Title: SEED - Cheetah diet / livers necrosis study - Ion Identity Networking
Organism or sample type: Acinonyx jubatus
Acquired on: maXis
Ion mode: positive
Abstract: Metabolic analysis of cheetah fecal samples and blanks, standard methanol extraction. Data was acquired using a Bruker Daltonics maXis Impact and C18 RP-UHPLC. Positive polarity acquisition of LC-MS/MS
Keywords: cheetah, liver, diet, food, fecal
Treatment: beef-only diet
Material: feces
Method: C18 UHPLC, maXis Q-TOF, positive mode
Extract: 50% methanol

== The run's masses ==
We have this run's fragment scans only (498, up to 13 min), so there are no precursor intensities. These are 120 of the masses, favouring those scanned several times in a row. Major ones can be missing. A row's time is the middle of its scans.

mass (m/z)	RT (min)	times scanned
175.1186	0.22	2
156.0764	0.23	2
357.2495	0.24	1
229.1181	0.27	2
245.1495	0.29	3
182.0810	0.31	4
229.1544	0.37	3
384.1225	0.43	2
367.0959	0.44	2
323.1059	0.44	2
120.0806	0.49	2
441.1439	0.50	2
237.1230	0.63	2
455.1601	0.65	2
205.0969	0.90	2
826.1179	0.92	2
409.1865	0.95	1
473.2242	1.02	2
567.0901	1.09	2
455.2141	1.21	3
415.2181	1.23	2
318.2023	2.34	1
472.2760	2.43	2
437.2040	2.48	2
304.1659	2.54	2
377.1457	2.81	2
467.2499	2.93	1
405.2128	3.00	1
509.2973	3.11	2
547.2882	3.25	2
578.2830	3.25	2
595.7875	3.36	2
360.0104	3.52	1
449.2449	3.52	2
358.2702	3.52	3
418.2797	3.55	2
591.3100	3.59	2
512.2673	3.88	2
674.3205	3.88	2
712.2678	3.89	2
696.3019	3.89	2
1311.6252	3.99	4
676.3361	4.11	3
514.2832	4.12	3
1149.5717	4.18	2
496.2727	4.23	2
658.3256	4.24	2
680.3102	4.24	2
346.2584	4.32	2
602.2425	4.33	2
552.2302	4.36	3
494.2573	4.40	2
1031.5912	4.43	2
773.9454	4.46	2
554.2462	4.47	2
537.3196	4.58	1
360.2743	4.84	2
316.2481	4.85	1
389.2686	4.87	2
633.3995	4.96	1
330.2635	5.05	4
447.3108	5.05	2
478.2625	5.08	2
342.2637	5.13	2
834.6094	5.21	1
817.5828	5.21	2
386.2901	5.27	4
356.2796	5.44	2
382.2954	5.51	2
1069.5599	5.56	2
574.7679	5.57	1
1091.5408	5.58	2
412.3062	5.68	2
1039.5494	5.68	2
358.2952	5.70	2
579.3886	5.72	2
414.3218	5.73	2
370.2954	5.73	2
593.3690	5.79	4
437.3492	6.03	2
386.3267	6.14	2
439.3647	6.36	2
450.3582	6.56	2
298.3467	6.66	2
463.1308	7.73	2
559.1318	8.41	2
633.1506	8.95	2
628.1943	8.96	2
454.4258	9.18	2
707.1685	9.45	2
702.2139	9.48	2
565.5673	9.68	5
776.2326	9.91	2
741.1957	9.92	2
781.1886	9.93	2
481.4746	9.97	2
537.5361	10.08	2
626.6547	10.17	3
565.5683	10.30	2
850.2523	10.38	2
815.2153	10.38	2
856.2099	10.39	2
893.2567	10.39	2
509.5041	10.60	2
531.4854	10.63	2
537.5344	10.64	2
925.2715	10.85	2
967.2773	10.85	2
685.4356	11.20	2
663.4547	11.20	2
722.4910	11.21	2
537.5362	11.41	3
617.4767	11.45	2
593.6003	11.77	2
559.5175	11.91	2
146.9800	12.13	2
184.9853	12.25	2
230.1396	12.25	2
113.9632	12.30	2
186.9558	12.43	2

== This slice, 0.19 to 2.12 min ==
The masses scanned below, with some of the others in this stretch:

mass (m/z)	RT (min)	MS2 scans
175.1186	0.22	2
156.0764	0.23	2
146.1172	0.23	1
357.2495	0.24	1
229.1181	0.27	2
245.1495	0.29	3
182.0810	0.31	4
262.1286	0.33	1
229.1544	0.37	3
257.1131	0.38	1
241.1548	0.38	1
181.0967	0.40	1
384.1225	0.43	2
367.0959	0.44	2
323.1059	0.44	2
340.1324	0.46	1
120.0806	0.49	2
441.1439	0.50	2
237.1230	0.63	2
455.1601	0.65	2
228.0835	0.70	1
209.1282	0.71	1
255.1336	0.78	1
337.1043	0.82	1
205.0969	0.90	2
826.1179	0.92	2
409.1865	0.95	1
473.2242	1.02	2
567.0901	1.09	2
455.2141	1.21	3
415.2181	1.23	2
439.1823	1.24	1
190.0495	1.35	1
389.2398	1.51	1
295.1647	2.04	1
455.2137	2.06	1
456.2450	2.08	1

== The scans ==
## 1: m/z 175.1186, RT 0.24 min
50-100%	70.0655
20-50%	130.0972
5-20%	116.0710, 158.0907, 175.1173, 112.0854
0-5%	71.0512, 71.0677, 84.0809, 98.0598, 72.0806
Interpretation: Mass differences fit CH3NO to 130.0972. [M+H]+ of C6H14N4O2, probably Arginine, NC(N)=NCCCC(N)C(=O)O. Class: Carboxylic acids and derivatives.
Possible structures for C6H14N4O2 [M+H]+ (probability):
Arginine, NC(N)=NCCCC(N)C(=O)O, p=0.85
none of these, p=0.15

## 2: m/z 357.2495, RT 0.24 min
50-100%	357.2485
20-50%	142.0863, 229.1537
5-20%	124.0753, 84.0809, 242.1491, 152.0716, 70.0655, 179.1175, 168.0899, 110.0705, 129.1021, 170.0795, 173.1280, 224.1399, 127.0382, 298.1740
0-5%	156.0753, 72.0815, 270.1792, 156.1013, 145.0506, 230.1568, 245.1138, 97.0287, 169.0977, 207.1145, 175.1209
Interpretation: Small ions: 142.0863 C7H12NO2+, 124.0753 C7H10NO+, 110.0705 C5H8N3+, 84.0809 C5H10N+, 70.0655 C4H8N+. Formula candidates: C17H33N4O4+ 0.23.

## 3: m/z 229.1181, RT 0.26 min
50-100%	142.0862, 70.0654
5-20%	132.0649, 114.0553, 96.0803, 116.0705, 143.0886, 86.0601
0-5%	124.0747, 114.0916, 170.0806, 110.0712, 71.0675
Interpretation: Ion C10H17N2O4+, likely [M+H]+ of C10H16N2O4; structure open. Class: Carboxylic acids and derivatives.

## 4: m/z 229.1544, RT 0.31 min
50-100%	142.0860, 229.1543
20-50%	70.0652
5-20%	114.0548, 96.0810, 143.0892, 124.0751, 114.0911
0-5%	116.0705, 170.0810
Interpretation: Assigned ions: 142.0860 C7H12NO2+, 124.0751 C7H10NO+, 114.0911 C6H12NO+, 114.0548 C5H8NO2+, 96.0810 C6H10N+, 70.0652 C4H8N+. Tentatively Tmap, CC(C(=O)N1CCCC1C(=O)[O-])[N+](C)(C)C (C11H21N2O3, [M]+).
Possible structures (probability):
Tmap, CC(C(=O)N1CCCC1C(=O)[O-])[N+](C)(C)C as [M]+, p=0.69
C[N+](C)(C)CCC(=O)N1CCCC1C(=O)O as [M]+ (in silico), p=0.03
none of these, p=0.28

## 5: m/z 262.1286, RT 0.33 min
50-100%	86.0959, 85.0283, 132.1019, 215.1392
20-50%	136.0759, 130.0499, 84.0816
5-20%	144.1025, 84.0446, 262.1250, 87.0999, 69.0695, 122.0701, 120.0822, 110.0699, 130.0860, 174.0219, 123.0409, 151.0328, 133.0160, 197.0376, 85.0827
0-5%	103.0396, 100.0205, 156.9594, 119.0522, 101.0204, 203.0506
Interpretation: Mass differences fit C6H8O6 to 86.0959. Ion C11H20NO6+, likely [M+H]+ of C11H19NO6; structure open.

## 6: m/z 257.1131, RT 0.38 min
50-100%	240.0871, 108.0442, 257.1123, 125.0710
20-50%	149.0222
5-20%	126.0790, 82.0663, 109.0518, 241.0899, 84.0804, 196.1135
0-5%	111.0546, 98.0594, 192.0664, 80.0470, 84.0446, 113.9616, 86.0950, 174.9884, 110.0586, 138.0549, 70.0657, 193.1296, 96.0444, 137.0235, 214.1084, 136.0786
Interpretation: Mass differences fit NH3 to 240.0871, C5H8O4 to 125.0710. Fragment formulas: 240.0871 C11H14NO5+, 125.0710 C6H9N2O+, 108.0442 C6H6NO+. Tentatively 1-(beta-Ribofuranosyl)-1,4-dihydronicotinamide, NC(=O)C1=CN(C2OC(CO)C(O)C2O)C=CC1 (C11H16N2O5, [M+H]+).
Possible structures for C11H16N2O5 [M+H]+ (probability):
1-(beta-Ribofuranosyl)-1,4-dihydronicotinamide, NC(=O)C1=CN(C2OC(CO)C(O)C2O)C=CC1, p=0.56
NC(=O)C1=CN(C2(O)COC(CO)C2O)C=CC1, p=0.03
none of these, p=0.41

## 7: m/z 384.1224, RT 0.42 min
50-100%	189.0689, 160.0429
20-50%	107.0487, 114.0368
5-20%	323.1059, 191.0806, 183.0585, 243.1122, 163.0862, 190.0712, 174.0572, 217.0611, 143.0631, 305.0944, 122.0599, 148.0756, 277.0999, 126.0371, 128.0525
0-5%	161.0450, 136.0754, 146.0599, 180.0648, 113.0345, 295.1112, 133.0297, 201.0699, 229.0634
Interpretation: Assigned ions: 323.1059 C15H19N2O4S+, 191.0806 C10H11N2O2+, 183.0585 C8H11N2OS+, 160.0429 C6H10NO2S+, 114.0368 C5H8NS+, 107.0487 C7H7O+. Tentatively amoxicilloic acid, CC1(C)SC(C(NC(=O)C(N)c2ccc(O)cc2)C(=O)O)NC1C(=O)O or a related isomer (C16H21N3O6S, [M+H]+).

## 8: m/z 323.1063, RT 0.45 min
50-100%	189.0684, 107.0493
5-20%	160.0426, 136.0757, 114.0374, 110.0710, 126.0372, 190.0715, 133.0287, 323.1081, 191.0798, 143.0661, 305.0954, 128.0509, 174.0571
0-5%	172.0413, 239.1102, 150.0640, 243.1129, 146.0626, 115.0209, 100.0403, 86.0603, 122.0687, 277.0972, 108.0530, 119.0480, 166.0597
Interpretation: Best ion formula, uncertain: C15H19N2O4S+.

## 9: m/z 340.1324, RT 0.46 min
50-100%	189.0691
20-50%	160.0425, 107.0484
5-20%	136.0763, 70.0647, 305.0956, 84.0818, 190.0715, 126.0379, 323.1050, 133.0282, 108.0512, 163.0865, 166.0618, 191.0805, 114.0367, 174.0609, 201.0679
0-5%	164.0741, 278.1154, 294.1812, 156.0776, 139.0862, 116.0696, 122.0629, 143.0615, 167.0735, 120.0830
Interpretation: Fragment formulas: 305.0956 C15H17N2O3S+, 189.0691 C7H13N2O2S+, 160.0425 C6H10NO2S+, 136.0763 C8H10NO+, 107.0484 C7H7O+, 70.0647 C4H8N+. Tentatively CC1(C)SC(CNC(=O)C(N)c2ccc(O)cc2)NC1C(=O)O (C15H21N3O4S, [M+H]+). Class: Carboxylic acids and derivatives.
Possible structures for C15H21N3O4S [M+H]+ (probability):
CC1(C)SC(CNC(=O)C(N)c2ccc(O)cc2)NC1C(=O)O, p=0.60
none of these, p=0.40

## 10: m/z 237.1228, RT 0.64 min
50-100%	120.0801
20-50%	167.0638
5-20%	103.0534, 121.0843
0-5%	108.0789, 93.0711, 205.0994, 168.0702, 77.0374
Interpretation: Ion C12H17N2O3+, likely [M+H]+ of C12H16N2O3; structure open. This scan alone may not settle the call.

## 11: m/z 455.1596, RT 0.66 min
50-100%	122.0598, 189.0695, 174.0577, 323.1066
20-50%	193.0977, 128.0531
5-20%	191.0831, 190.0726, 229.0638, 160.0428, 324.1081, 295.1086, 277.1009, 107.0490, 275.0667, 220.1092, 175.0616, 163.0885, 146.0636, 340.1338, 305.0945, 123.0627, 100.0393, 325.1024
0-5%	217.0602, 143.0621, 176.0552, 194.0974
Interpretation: Ion C19H27N4O7S+, likely [M+H]+ of C19H26N4O7S; structure open. Class: Carboxylic acids and derivatives.
Possible structures for C19H26N4O7S [M+H]+ (probability):
CC(N)C(=O)NC(C(=O)NC(C(=O)O)C1NC(C(=O)O)C(C)(C)S1)c1ccc(O)cc1 (in silico), p=0.10
none of these, p=0.90

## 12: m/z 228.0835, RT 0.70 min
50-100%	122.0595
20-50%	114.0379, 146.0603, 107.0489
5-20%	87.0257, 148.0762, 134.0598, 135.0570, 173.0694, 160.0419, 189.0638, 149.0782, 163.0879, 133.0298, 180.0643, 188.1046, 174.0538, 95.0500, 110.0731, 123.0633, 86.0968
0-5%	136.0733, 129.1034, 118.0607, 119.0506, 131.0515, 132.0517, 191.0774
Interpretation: Small ions: 86.0968 C5H12N+.

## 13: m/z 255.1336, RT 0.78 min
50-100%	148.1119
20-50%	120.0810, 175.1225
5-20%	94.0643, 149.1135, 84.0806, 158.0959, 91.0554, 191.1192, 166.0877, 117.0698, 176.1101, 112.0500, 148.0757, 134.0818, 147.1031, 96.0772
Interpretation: Ion C12H19N2O4+, likely [M+H]+ of C12H18N2O4; structure open.

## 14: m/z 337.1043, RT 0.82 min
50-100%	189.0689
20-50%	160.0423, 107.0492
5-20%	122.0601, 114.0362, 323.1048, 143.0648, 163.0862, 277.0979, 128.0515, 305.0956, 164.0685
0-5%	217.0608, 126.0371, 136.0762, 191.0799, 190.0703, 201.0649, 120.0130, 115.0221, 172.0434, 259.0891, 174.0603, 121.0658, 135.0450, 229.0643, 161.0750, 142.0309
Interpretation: Small ions: 122.0601 C7H8NO+, 107.0492 C7H7O+.

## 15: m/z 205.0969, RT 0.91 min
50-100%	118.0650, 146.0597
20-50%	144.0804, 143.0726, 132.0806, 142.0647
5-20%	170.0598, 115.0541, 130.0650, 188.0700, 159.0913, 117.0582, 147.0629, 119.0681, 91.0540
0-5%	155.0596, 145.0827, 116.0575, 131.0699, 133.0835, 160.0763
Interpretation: [M+H]+, C11H12N2O2, NC(Cc1c[nH]c2ccccc12)C(=O)O, Tryptophan [level 2]. Class: Organoheterocyclic compounds > Indoles and derivatives.

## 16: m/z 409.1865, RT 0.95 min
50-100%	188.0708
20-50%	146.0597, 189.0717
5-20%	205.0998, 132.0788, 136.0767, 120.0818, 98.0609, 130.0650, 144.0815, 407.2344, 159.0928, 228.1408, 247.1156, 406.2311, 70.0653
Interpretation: Appears at about the same time as scan 15, and the two masses fit one molecule, C11H12N2O2, as [M+H]+ there and [2M+H]+ here. Tentatively Tryptophan, NC(Cc1c[nH]c2ccccc12)C(=O)O (C11H12N2O2, [2M+H]+). Another ion of the same compound would help confirm this.

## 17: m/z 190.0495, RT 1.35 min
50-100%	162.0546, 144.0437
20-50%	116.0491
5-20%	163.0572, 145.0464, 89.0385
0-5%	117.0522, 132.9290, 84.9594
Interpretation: Mass differences fit CO to 162.0546, CH2O2 to 144.0437, C2H2O3 to 116.0491. [M+H]+ of C10H7NO3, probably Kynurenic acid, O=C(O)c1cc(=O)c2ccccc2[nH]1. Class: Quinolines and derivatives.
Possible structures for C10H7NO3 [M+H]+ (probability):
Kynurenic acid, O=C(O)c1cc(=O)c2ccccc2[nH]1, p=0.79
8-hydroxy-2-quinolinecarboxylic acid, O=C(O)c1ccc2cccc(O)c2n1, p=0.05
none of these, p=0.16

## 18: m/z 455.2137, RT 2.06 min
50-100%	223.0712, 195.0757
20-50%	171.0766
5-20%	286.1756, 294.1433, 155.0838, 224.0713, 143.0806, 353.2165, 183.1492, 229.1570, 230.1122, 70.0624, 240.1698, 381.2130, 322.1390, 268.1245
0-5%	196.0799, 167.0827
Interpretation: Best ion formula, uncertain: C20H31N4O8+. This spectrum alone may not be enough to confirm it.

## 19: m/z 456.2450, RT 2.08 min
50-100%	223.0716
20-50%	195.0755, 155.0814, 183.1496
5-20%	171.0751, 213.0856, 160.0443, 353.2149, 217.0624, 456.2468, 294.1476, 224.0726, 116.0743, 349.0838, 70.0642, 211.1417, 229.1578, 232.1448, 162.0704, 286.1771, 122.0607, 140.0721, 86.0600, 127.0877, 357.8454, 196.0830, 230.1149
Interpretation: Best ion formula, uncertain: C20H34N5O7+. Another ion of the same compound would help confirm this.

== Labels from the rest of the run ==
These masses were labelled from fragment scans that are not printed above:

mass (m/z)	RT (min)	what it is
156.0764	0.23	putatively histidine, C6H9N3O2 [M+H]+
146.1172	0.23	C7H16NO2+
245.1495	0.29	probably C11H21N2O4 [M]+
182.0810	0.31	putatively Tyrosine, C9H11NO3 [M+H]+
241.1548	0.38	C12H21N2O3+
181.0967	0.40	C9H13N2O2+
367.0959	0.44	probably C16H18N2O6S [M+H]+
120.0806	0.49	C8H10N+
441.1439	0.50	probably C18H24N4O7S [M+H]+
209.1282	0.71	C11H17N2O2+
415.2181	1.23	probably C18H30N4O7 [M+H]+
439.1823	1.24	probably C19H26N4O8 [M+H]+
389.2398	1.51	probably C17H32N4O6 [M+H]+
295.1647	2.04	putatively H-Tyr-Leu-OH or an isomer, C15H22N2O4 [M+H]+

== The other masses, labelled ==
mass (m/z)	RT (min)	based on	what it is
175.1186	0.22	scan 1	likely Arginine, C6H14N4O2 [M+H]+
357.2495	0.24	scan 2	unknown
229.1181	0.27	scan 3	probably C10H16N2O4 [M+H]+
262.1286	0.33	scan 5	probably C11H19NO6 [M+H]+
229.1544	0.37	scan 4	tentatively Tmap, C11H21N2O3 [M]+
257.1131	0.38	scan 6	tentatively 1-(beta-Ribofuranosyl)-1,4-dihydronicotinamide, C11H16N2O5 [M+H]+
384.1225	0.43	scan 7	tentatively amoxicilloic acid or an isomer, C16H21N3O6S [M+H]+
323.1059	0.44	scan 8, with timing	probably [M+H-NH3]+ of the molecule that gives 340.1324 (tentatively CC1(C)SC(CNC(=O)C(N)c2ccc(O)cc2)NC1C(=O)O)
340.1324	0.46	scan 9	tentatively CC1(C)SC(CNC(=O)C(N)c2ccc(O)cc2)NC1C(=O)O, C15H21N3O4S [M+H]+
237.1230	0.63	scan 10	probably C12H16N2O3 [M+H]+
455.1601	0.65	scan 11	probably C19H26N4O7S [M+H]+
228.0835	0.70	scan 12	unknown
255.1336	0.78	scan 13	probably C12H18N2O4 [M+H]+
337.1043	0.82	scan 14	unknown
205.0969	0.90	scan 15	putatively Tryptophan, C11H12N2O2 [M+H]+
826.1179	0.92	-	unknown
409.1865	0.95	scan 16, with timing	probably [2M+H]+ of the molecule that gives 205.0969 (putatively Tryptophan)
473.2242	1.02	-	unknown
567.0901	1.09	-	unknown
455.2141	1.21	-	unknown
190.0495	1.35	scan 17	likely Kynurenic acid, C10H7NO3 [M+H]+
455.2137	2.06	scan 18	tentatively C20H31N4O8+
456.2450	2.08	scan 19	tentatively C20H34N5O7+

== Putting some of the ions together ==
- At 0.46 min, 2 masses probably come from one molecule, tentatively CC1(C)SC(CNC(=O)C(N)c2ccc(O)cc2)NC1C(=O)O (C15H21N3O4S): 340.1324 [M+H]+ and 323.1059 [M+H-NH3]+.
- At 0.90 min, 2 masses probably come from one molecule, putatively Tryptophan (C11H12N2O2): 205.0969 [M+H]+ and 409.1865 [2M+H]+.